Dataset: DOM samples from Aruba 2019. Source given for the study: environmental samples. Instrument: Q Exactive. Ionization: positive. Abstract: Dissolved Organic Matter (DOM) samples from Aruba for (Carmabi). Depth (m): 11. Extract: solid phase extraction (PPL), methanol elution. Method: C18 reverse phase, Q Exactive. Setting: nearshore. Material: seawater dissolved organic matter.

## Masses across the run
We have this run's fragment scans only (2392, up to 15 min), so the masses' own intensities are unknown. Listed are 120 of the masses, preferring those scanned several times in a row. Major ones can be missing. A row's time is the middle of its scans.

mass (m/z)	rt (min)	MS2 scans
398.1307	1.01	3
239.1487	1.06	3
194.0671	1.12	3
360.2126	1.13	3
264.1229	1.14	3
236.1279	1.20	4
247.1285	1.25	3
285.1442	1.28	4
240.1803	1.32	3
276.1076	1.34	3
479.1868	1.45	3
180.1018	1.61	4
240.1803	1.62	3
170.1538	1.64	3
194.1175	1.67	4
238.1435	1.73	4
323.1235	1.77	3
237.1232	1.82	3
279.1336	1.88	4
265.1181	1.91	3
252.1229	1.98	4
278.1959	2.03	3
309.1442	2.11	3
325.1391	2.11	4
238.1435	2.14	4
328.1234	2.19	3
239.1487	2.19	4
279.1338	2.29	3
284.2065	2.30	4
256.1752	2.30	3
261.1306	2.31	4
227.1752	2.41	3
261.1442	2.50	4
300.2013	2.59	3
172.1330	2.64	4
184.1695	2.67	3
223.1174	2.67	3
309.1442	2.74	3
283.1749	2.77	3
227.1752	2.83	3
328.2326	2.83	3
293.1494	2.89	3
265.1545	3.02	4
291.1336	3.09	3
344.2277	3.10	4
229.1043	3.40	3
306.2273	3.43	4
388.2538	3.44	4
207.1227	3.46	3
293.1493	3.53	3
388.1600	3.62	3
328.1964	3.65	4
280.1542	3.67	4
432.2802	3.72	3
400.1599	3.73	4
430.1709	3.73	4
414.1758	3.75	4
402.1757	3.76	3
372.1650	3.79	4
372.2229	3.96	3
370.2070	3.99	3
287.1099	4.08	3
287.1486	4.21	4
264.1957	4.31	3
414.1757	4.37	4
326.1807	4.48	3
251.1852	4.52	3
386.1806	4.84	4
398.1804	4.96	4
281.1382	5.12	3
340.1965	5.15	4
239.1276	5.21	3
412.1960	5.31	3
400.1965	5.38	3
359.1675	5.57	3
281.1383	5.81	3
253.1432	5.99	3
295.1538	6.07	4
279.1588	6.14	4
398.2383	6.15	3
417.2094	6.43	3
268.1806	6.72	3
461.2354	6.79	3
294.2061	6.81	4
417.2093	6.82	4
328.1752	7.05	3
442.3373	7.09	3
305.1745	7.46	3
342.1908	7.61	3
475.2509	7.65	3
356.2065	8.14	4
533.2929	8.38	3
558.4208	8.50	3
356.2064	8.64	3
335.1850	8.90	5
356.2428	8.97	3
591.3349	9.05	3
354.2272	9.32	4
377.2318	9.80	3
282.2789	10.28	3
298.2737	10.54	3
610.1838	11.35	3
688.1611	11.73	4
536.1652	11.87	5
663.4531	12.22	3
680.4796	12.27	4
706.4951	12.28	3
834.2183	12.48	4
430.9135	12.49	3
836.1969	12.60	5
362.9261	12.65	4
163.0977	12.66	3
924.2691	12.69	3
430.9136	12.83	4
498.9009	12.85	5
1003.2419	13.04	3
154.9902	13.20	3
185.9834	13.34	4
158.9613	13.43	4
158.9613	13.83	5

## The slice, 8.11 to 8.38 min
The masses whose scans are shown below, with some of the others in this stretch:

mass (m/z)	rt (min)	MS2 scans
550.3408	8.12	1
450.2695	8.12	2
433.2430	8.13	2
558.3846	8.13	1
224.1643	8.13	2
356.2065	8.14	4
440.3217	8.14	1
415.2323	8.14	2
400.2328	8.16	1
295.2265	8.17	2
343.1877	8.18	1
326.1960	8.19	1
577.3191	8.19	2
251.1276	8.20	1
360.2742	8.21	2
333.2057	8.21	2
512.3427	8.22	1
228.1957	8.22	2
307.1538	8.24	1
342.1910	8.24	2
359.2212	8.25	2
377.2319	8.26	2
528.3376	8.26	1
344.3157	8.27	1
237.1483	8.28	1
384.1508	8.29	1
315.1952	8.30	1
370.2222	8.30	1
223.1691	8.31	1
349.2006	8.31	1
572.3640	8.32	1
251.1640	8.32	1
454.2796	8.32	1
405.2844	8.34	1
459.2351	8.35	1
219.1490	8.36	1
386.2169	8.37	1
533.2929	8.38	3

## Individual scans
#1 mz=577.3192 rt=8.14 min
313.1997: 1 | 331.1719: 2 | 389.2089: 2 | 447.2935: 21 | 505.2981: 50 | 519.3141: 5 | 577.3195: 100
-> Likely formula C26H50O12 ([M+Na]+, ion C26H50NaO12+). (p = 0.76).
Peaks:
  577.3195: C26H50NaO12+ (precursor)
  519.3141: C24H48NaO10+ (C2H2O2 lost)
  505.2981: C23H46NaO10+ (C3H4O2 lost)
  447.2935: C21H44NaO8+
Chance of each structure for C26H50O12 [M+Na]+:
  0.10 CCCCCCC(=O)OCCOCCOCCOCCOCCOCCOCCOCCOCCC(=O)O
  0.03 CCCCCCCC(=O)OCCOCCOCCOCCOCCOCCOCCOCCOCC(=O)O
  0.87 not listed

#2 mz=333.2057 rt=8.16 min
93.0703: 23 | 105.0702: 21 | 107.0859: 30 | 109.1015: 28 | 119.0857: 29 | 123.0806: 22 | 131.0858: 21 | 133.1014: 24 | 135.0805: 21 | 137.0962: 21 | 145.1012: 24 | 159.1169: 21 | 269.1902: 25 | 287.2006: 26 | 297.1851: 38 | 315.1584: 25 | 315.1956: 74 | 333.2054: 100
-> Likely formula C20H28O4 ([M+H]+, ion C20H29O4+). (p = 0.88).
Peaks:
  333.2054: C20H29O4+ (precursor)
  315.1956: C20H27O3+ (H2O lost)
  297.1851: C20H25O2+ (2 H2O lost)
  287.2006: C19H27O2+ (CH2O2 lost)
  269.1902: C19H25O+ (CH2O2 + H2O lost)
  159.1169: C12H15+
  145.1012: C11H13+
  137.0962: C9H13O+
  135.0805: C9H11O+
  133.1014: C10H13+
  131.0858: C10H11+
  123.0806: C8H11O+
  119.0857: C9H11+
  109.1015: C8H13+
  107.0859: C8H11+
  105.0702: C8H9+
  93.0703: C7H9+

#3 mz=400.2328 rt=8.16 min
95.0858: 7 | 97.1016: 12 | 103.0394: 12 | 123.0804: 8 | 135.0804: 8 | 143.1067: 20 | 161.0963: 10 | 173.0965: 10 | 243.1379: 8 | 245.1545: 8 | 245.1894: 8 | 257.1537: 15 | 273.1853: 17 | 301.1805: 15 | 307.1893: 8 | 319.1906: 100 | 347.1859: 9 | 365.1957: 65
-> Likely formula C20H30O7 ([M+NH4]+, ion C20H34NO7+). (p = 0.84).
Peaks:
  365.1957: C20H29O6+ (H2O + NH3 lost)
  347.1859: C20H27O5+ (2 H2O + NH3 lost)
  319.1906: C19H27O4+
  301.1805: C19H25O3+
  273.1853: C18H25O2+
  257.1537: C17H21O2+
  245.1894: C17H25O+
  173.0965: C12H13O+
  161.0963: C11H13O+
  143.1067: C8H15O2+
  135.0804: C9H11O+
  123.0804: C8H11O+
  103.0394: C4H7O3+
  97.1016: C7H13+
  95.0858: C7H11+

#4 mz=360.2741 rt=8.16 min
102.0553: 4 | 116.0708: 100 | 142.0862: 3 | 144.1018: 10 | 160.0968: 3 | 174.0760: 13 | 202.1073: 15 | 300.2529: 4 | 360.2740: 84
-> Composition C19H38NO5+; not identified further. (p = 1.00).
Peaks:
  360.2740: C19H38NO5+ (precursor)
  300.2529: C17H34NO3+ (C2H4O2 lost)
  202.1073: C9H16NO4+
  174.0760: C7H12NO4+
  144.1018: C7H14NO2+
  116.0708: C5H10NO2+
  102.0553: C4H8NO2+

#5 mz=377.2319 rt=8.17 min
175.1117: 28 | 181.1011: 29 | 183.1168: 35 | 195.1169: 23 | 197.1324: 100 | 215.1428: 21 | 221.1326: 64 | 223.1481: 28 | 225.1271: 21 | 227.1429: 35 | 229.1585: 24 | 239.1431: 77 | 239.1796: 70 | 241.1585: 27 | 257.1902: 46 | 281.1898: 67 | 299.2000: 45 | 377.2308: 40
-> Composition C22H33O5+; not identified further. (p = 1.00).
Peaks:
  377.2308: C22H33O5+ (precursor)
  299.2000: C20H27O2+ (C2H6O3 lost)
  281.1898: C20H25O+
  257.1902: C18H25O+
  241.1585: C17H21O+
  239.1796: C18H23+
  229.1585: C16H21O+
  227.1429: C16H19O+
  215.1428: C15H19O+
  197.1324: C15H17+
  195.1169: C15H15+
  183.1168: C14H15+
  181.1011: C14H13+
  175.1117: C12H15O+

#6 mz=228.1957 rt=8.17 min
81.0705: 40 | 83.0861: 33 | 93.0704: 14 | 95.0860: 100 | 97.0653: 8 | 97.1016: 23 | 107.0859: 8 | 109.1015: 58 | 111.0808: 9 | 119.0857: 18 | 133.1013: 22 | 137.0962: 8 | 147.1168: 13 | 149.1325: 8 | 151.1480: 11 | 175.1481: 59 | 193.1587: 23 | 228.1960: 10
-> Composition C13H26NO2+; not identified further. (p = 1.00).
Peaks:
  228.1960: C13H26NO2+ (precursor)
  193.1587: C13H21O+ (H2O + NH3 lost)
  175.1481: C13H19+ (2 H2O + NH3 lost)
  151.1480: C11H19+ (C2H7NO2 lost)
  149.1325: C11H17+
  147.1168: C11H15+
  133.1013: C10H13+
  119.0857: C9H11+
  111.0808: C7H11O+
  109.1015: C8H13+
  107.0859: C8H11+
  97.1016: C7H13+
  97.0653: C6H9O+
  95.0860: C7H11+
  93.0704: C7H9+
  83.0861: C6H11+
  81.0705: C6H9+

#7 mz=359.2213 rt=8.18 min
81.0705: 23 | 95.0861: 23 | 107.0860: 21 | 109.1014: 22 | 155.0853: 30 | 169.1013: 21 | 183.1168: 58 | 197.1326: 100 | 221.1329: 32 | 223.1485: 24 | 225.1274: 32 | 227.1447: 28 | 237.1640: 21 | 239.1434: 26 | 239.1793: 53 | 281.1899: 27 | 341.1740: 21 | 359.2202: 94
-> Composition C22H31O4+; not identified further. (p = 1.00).
Peaks:
  359.2202: C22H31O4+ (precursor)
  281.1899: C20H25O+ (C2H6O3 lost)
  239.1793: C18H23+
  239.1434: C17H19O+
  237.1640: C18H21+
  225.1274: C16H17O+
  223.1485: C17H19+
  197.1326: C15H17+
  183.1168: C14H15+
  169.1013: C13H13+
  155.0853: C12H11+
  109.1014: C8H13+
  107.0860: C8H11+
  95.0861: C7H11+
  81.0705: C6H9+

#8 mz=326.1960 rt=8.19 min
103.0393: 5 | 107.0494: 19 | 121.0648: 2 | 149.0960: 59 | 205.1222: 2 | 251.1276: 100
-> Best ion formula, uncertain: C17H28NO5+. (p = 0.89).
Peaks:
  251.1276: C14H19O4+ (C3H9NO lost)
  149.0960: C10H13O+
  107.0494: C7H7O+
  103.0393: C4H7O3+

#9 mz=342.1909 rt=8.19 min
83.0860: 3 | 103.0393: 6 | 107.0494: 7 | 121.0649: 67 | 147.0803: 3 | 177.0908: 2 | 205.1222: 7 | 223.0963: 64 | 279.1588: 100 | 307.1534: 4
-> Composition C17H28NO6+; not identified further. (p = 0.98).
Peaks:
  279.1588: C16H23O4+ (CH5NO2 lost)
  223.0963: C12H15O4+
  205.1222: C13H17O2+
  121.0649: C8H9O+
  107.0494: C7H7O+
  103.0393: C4H7O3+

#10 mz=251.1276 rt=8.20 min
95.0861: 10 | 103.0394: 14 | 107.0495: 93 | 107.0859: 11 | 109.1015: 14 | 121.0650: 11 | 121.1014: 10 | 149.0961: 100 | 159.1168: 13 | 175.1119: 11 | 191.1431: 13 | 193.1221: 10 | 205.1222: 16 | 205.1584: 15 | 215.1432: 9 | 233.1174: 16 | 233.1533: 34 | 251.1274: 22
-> Composition C14H19O4+; not identified further. (p = 0.99).
Peaks:
  251.1274: C14H19O4+ (precursor)
  233.1174: C14H17O3+ (H2O lost)
  205.1222: C13H17O2+ (CH2O2 lost)
  193.1221: C12H17O2+ (C2H2O2 lost)
  175.1119: C12H15O+ (C2H4O3 lost)
  159.1168: C12H15+ (C2H4O4 lost)
  149.0961: C10H13O+
  121.1014: C9H13+
  121.0650: C8H9O+
  109.1015: C8H13+
  107.0859: C8H11+
  107.0495: C7H7O+
  103.0394: C4H7O3+
  95.0861: C7H11+

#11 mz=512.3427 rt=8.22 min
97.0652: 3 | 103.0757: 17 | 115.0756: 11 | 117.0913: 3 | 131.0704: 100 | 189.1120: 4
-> Best ion formula, uncertain: C24H50NO10+. (p = 0.59).
Peaks:
  131.0704: C6H11O3+
  115.0756: C6H11O2+
  103.0757: C5H11O2+

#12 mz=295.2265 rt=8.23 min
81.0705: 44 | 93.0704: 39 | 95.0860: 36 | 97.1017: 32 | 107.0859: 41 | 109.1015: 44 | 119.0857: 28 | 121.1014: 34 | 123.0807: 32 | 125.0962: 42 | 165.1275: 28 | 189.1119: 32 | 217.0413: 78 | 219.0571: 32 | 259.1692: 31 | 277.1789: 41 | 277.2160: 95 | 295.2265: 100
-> Composition C18H31O3+; not identified further. (p = 1.00).
Peaks:
  295.2265: C18H31O3+ (precursor)
  277.2160: C18H29O2+ (H2O lost)
  165.1275: C11H17O+
  125.0962: C8H13O+
  123.0807: C8H11O+
  121.1014: C9H13+
  119.0857: C9H11+
  109.1015: C8H13+
  107.0859: C8H11+
  97.1017: C7H13+
  95.0860: C7H11+
  93.0704: C7H9+
  81.0705: C6H9+

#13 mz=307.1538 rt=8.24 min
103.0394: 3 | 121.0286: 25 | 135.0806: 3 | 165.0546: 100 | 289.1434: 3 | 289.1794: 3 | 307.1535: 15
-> Composition C17H23O5+; not identified further. (p = 0.99).
Peaks:
  307.1535: C17H23O5+ (precursor)
  165.0546: C9H9O3+
  121.0286: C7H5O2+

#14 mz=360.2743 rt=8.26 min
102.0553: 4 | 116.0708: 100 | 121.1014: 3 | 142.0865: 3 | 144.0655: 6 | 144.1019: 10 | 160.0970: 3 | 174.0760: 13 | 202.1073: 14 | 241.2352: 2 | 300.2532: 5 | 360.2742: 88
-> Composition C19H38NO5+; not identified further. (p = 1.00).
Peaks:
  360.2742: C19H38NO5+ (precursor)
  300.2532: C17H34NO3+ (C2H4O2 lost)
  202.1073: C9H16NO4+
  174.0760: C7H12NO4+
  144.1019: C7H14NO2+
  144.0655: C6H10NO3+
  116.0708: C5H10NO2+
  102.0553: C4H8NO2+

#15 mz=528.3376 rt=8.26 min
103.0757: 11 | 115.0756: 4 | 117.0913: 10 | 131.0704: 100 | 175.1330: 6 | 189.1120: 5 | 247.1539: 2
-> Likely formula C24H46O11 ([M+NH4]+, ion C24H50NO11+). (p = 0.98).
Peaks:
  189.1120: C9H17O4+
  175.1330: C9H19O3+
  131.0704: C6H11O3+
  117.0913: C6H13O2+
  103.0757: C5H11O2+

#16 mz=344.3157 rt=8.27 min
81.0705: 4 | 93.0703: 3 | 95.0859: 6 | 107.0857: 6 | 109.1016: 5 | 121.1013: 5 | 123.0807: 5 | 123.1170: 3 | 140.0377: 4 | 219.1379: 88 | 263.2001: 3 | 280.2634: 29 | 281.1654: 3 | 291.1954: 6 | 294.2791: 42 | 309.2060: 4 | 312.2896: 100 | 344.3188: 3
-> Likely formula C20H41NO3 ([M+H]+, ion C20H42NO3+). (p = 0.75).
Peaks:
  344.3188: C20H42NO3+ (precursor)
  312.2896: C19H38NO2+ (CH4O lost)
  294.2791: C19H36NO+
  280.2634: C18H34NO+
  123.0807: C8H11O+
  121.1013: C9H13+
  109.1016: C8H13+
  107.0857: C8H11+
  95.0859: C7H11+
  81.0705: C6H9+

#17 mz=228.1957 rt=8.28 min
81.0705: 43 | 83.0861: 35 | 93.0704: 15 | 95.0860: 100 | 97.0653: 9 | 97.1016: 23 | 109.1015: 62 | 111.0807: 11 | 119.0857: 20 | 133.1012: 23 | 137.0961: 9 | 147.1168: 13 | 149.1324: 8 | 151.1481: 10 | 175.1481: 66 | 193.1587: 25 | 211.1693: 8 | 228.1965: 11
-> Composition C13H26NO2+; not identified further. (p = 1.00).
Peaks:
  228.1965: C13H26NO2+ (precursor)
  211.1693: C13H23O2+ (NH3 lost)
  193.1587: C13H21O+ (H2O + NH3 lost)
  175.1481: C13H19+ (2 H2O + NH3 lost)
  151.1481: C11H19+ (C2H7NO2 lost)
  149.1324: C11H17+
  147.1168: C11H15+
  133.1012: C10H13+
  119.0857: C9H11+
  111.0807: C7H11O+
  109.1015: C8H13+
  97.1016: C7H13+
  97.0653: C6H9O+
  95.0860: C7H11+
  93.0704: C7H9+
  83.0861: C6H11+
  81.0705: C6H9+

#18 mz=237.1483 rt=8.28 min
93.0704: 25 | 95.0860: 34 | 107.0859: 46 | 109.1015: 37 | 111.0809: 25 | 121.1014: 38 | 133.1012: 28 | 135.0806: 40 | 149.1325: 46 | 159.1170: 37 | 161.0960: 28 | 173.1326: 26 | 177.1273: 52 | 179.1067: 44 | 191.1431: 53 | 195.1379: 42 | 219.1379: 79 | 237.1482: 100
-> Likely formula C14H20O3 ([M+H]+, ion C14H21O3+). (p = 0.82).
Peaks:
  237.1482: C14H21O3+ (precursor)
  219.1379: C14H19O2+ (H2O lost)
  195.1379: C12H19O2+ (C2H2O lost)
  191.1431: C13H19O+ (CH2O2 lost)
  179.1067: C11H15O2+ (C3H6O lost)
  177.1273: C12H17O+ (C2H4O2 lost)
  173.1326: C13H17+ (CH2O2 + H2O lost)
  161.0960: C11H13O+ (C3H8O2 lost)
  159.1170: C12H15+ (C2H6O3 lost)
  149.1325: C11H17+ (C3H4O3 lost)
  135.0806: C9H11O+
  133.1012: C10H13+
  121.1014: C9H13+
  111.0809: C7H11O+
  109.1015: C8H13+
  107.0859: C8H11+
  95.0860: C7H11+
  93.0704: C7H9+
Chance of each structure for C14H20O3 [M+H]+:
  0.14 CC(=O)C=C(C)C12OOC(C=C1C)CC2(C)C
  0.86 not listed

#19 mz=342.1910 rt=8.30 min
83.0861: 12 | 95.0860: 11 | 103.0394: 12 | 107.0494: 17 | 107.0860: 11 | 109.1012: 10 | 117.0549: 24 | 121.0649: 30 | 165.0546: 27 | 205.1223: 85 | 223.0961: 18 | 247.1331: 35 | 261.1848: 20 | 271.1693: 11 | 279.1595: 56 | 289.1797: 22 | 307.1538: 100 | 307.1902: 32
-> Best ion formula, uncertain: C17H28NO6+. (p = 0.86).
Peaks:
  307.1538: C17H23O5+ (H2O + NH3 lost)
  279.1595: C16H23O4+ (CH5NO2 lost)
  247.1331: C15H19O3+
  223.0961: C12H15O4+
  205.1223: C13H17O2+
  165.0546: C9H9O3+
  121.0649: C8H9O+
  117.0549: C5H9O3+
  109.1012: C8H13+
  107.0860: C8H11+
  107.0494: C7H7O+
  103.0394: C4H7O3+
  95.0860: C7H11+
  83.0861: C6H11+

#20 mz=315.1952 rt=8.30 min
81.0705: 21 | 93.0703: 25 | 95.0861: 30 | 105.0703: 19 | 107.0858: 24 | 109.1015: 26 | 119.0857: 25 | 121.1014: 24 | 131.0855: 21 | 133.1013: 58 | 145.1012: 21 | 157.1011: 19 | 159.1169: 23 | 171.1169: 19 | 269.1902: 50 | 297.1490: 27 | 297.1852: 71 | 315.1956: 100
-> Composition C20H27O3+; not identified further. (p = 1.00).
Peaks:
  315.1956: C20H27O3+ (precursor)
  297.1852: C20H25O2+ (H2O lost)
  269.1902: C19H25O+ (CH2O2 lost)
  171.1169: C13H15+
  159.1169: C12H15+
  157.1011: C12H13+
  145.1012: C11H13+
  133.1013: C10H13+
  131.0855: C10H11+
  121.1014: C9H13+
  119.0857: C9H11+
  109.1015: C8H13+
  107.0858: C8H11+
  105.0703: C8H9+
  95.0861: C7H11+
  93.0703: C7H9+
  81.0705: C6H9+

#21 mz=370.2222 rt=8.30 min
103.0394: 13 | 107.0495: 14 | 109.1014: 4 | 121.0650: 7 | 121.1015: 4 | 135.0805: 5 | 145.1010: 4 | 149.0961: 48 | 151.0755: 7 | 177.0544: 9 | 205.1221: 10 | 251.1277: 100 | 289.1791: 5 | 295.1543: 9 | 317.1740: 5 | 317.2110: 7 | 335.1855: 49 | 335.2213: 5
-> Composition C19H32NO6+; not identified further. (p = 0.90).
Peaks:
  335.1855: C19H27O5+ (H2O + NH3 lost)
  295.1543: C16H23O5+ (C3H9NO lost)
  251.1277: C14H19O4+
  205.1221: C13H17O2+
  177.0544: C10H9O3+
  151.0755: C9H11O2+
  149.0961: C10H13O+
  135.0805: C9H11O+
  121.1015: C9H13+
  121.0650: C8H9O+
  109.1014: C8H13+
  107.0495: C7H7O+
  103.0394: C4H7O3+

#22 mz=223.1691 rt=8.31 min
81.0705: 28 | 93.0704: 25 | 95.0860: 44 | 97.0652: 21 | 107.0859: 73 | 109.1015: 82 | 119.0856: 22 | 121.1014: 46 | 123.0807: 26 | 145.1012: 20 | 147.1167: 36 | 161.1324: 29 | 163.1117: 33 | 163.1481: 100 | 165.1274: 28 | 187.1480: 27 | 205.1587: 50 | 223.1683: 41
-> Composition C14H23O2+; not identified further. (p = 1.00).
Peaks:
  223.1683: C14H23O2+ (precursor)
  205.1587: C14H21O+ (H2O lost)
  187.1480: C14H19+ (2 H2O lost)
  165.1274: C11H17O+ (C3H6O lost)
  163.1481: C12H19+ (C2H4O2 lost)
  163.1117: C11H15O+ (C3H8O lost)
  161.1324: C12H17+ (C2H6O2 lost)
  147.1167: C11H15+ (C3H8O2 lost)
  145.1012: C11H13+
  123.0807: C8H11O+
  121.1014: C9H13+
  119.0856: C9H11+
  109.1015: C8H13+
  107.0859: C8H11+
  97.0652: C6H9O+
  95.0860: C7H11+
  93.0704: C7H9+
  81.0705: C6H9+

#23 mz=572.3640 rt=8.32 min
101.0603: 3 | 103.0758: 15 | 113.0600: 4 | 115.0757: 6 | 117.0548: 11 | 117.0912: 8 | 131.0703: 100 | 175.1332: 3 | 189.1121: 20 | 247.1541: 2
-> Likely formula C26H50O12 ([M+NH4]+, ion C26H54NO12+). (p = 0.97).
Peaks:
  189.1121: C9H17O4+
  131.0703: C6H11O3+
  117.0912: C6H13O2+
  117.0548: C5H9O3+
  115.0757: C6H11O2+
  113.0600: C6H9O2+
  103.0758: C5H11O2+

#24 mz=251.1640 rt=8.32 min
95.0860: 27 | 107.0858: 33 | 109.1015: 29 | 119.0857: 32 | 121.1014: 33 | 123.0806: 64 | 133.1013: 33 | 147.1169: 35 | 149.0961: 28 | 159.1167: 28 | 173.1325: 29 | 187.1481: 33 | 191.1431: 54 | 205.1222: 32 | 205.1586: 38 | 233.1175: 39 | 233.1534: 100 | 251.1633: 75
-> Likely formula C15H22O3 ([M+H]+, ion C15H23O3+). (p = 0.89).
Peaks:
  251.1633: C15H23O3+ (precursor)
  233.1534: C15H21O2+ (H2O lost)
  205.1586: C14H21O+ (CH2O2 lost)
  205.1222: C13H17O2+ (C2H6O lost)
  191.1431: C13H19O+ (C2H4O2 lost)
  187.1481: C14H19+ (CH2O2 + H2O lost)
  173.1325: C13H17+ (C2H6O3 lost)
  159.1167: C12H15+ (C3H8O3 lost)
  149.0961: C10H13O+
  147.1169: C11H15+
  133.1013: C10H13+
  123.0806: C8H11O+
  121.1014: C9H13+
  119.0857: C9H11+
  109.1015: C8H13+
  107.0858: C8H11+
  95.0860: C7H11+

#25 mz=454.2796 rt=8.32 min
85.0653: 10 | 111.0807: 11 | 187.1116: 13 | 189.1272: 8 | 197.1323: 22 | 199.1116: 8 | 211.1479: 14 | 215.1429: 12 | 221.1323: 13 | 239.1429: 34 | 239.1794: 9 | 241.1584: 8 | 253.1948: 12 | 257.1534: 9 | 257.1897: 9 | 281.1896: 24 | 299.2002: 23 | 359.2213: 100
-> Likely formula C24H36O7 ([M+NH4]+, ion C24H40NO7+). (p = 0.99).
Peaks:
  359.2213: C22H31O4+
  257.1897: C18H25O+
  241.1584: C17H21O+
  239.1794: C18H23+
  239.1429: C17H19O+
  221.1323: C17H17+
  215.1429: C15H19O+
  211.1479: C16H19+
  199.1116: C14H15O+
  197.1323: C15H17+
  189.1272: C13H17O+
  187.1116: C13H15O+
  111.0807: C7H11O+
  85.0653: C5H9O+

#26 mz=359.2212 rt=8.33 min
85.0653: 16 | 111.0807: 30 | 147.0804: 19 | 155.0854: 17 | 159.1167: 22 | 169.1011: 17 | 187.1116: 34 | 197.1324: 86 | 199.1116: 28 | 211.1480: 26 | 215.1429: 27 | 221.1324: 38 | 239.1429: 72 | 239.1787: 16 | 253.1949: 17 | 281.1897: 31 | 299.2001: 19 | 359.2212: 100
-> Composition C22H31O4+; not identified further. (p = 1.00).
Peaks:
  359.2212: C22H31O4+ (precursor)
  299.2001: C20H27O2+ (C2H4O2 lost)
  281.1897: C20H25O+ (C2H6O3 lost)
  253.1949: C19H25+
  239.1429: C17H19O+
  215.1429: C15H19O+
  211.1480: C16H19+
  199.1116: C14H15O+
  197.1324: C15H17+
  187.1116: C13H15O+
  169.1011: C13H13+
  159.1167: C12H15+
  155.0854: C12H11+
  147.0804: C10H11O+
  111.0807: C7H11O+
  85.0653: C5H9O+

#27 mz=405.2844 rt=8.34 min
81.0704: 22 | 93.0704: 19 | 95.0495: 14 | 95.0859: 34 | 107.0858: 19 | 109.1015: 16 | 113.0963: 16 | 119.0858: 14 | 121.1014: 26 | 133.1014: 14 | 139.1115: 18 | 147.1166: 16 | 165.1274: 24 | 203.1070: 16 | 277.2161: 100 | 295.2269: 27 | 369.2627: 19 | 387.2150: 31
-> A weak lead: MG 18:1;O3, C21H40O7, [M+H]+. (p = 0.52).
Peaks:
  295.2269: C18H31O3+
  277.2161: C18H29O2+
  203.1070: C13H15O2+
  165.1274: C11H17O+
  147.1166: C11H15+
  139.1115: C9H15O+
  133.1014: C10H13+
  121.1014: C9H13+
  119.0858: C9H11+
  113.0963: C7H13O+
  109.1015: C8H13+
  107.0858: C8H11+
  95.0859: C7H11+
  95.0495: C6H7O+
  93.0704: C7H9+
  81.0704: C6H9+

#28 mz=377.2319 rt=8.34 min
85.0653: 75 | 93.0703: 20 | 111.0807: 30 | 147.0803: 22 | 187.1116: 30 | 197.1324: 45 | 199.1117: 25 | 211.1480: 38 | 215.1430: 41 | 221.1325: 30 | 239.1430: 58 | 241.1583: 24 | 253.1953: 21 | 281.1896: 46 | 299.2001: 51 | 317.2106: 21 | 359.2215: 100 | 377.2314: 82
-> Composition C22H33O5+; not identified further. (p = 1.00).
Peaks:
  377.2314: C22H33O5+ (precursor)
  359.2215: C22H31O4+ (H2O lost)
  299.2001: C20H27O2+ (C2H6O3 lost)
  281.1896: C20H25O+
  253.1953: C19H25+
  241.1583: C17H21O+
  215.1430: C15H19O+
  211.1480: C16H19+
  199.1117: C14H15O+
  197.1324: C15H17+
  187.1116: C13H15O+
  147.0803: C10H11O+
  111.0807: C7H11O+
  93.0703: C7H9+
  85.0653: C5H9O+

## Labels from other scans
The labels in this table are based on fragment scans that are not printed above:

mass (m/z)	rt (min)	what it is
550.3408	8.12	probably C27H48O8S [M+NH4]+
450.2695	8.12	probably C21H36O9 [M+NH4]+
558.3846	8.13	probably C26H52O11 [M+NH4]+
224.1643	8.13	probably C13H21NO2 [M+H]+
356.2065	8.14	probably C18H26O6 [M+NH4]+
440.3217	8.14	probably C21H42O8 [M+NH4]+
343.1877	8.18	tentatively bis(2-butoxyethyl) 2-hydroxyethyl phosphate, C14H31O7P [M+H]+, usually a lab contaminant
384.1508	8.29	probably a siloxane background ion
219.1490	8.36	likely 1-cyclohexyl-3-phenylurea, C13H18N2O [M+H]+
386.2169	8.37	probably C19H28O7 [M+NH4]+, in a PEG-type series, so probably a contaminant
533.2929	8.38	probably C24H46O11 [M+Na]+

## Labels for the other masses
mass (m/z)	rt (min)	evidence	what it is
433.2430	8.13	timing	probably [M+H]+ of the molecule that gives 450.2695 (C21H36O9)
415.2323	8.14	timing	probably [M+H-H2O]+ of the molecule that gives 450.2695 (C21H36O9)
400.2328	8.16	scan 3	probably C20H30O7 [M+NH4]+
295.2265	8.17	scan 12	C18H31O3+
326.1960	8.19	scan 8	tentatively C17H28NO5+
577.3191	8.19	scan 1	probably C26H50O12 [M+Na]+
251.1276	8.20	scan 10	C14H19O4+
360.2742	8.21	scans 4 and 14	C19H38NO5+
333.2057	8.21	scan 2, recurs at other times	probably C20H28O4 [M+H]+ (perhaps background, or a peak's tail)
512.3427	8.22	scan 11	tentatively C24H50NO10+
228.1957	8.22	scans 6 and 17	C13H26NO2+
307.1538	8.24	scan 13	C17H23O5+
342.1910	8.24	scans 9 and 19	C17H28NO6+, in a PEG-type series, so probably a contaminant
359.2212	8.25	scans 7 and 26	C22H31O4+
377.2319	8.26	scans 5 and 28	C22H33O5+
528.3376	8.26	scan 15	probably C24H46O11 [M+NH4]+
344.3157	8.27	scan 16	probably C20H41NO3 [M+H]+
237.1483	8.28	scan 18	probably C14H20O3 [M+H]+
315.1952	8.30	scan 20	C20H27O3+
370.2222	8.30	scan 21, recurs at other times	C19H32NO6+ (perhaps background, or a peak's tail)
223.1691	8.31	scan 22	C14H23O2+
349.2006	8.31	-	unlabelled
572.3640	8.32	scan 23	probably C26H50O12 [M+NH4]+
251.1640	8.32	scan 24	probably C15H22O3 [M+H]+
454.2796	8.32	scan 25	probably C24H36O7 [M+NH4]+
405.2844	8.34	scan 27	tentatively MG 18:1;O3, C21H40O7 [M+H]+
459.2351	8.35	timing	probably [M+Na]+ of the molecule that gives 454.2796 (C24H36O7)

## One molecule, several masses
- At 8.12 min, 3 masses probably come from one molecule, C21H36O9: 450.2695 [M+NH4]+, 433.2430 [M+H]+ and 415.2323 [M+H-H2O]+.
- At 8.32 min, 2 masses probably come from one molecule, C24H36O7: 454.2796 [M+NH4]+ and 459.2351 [M+Na]+.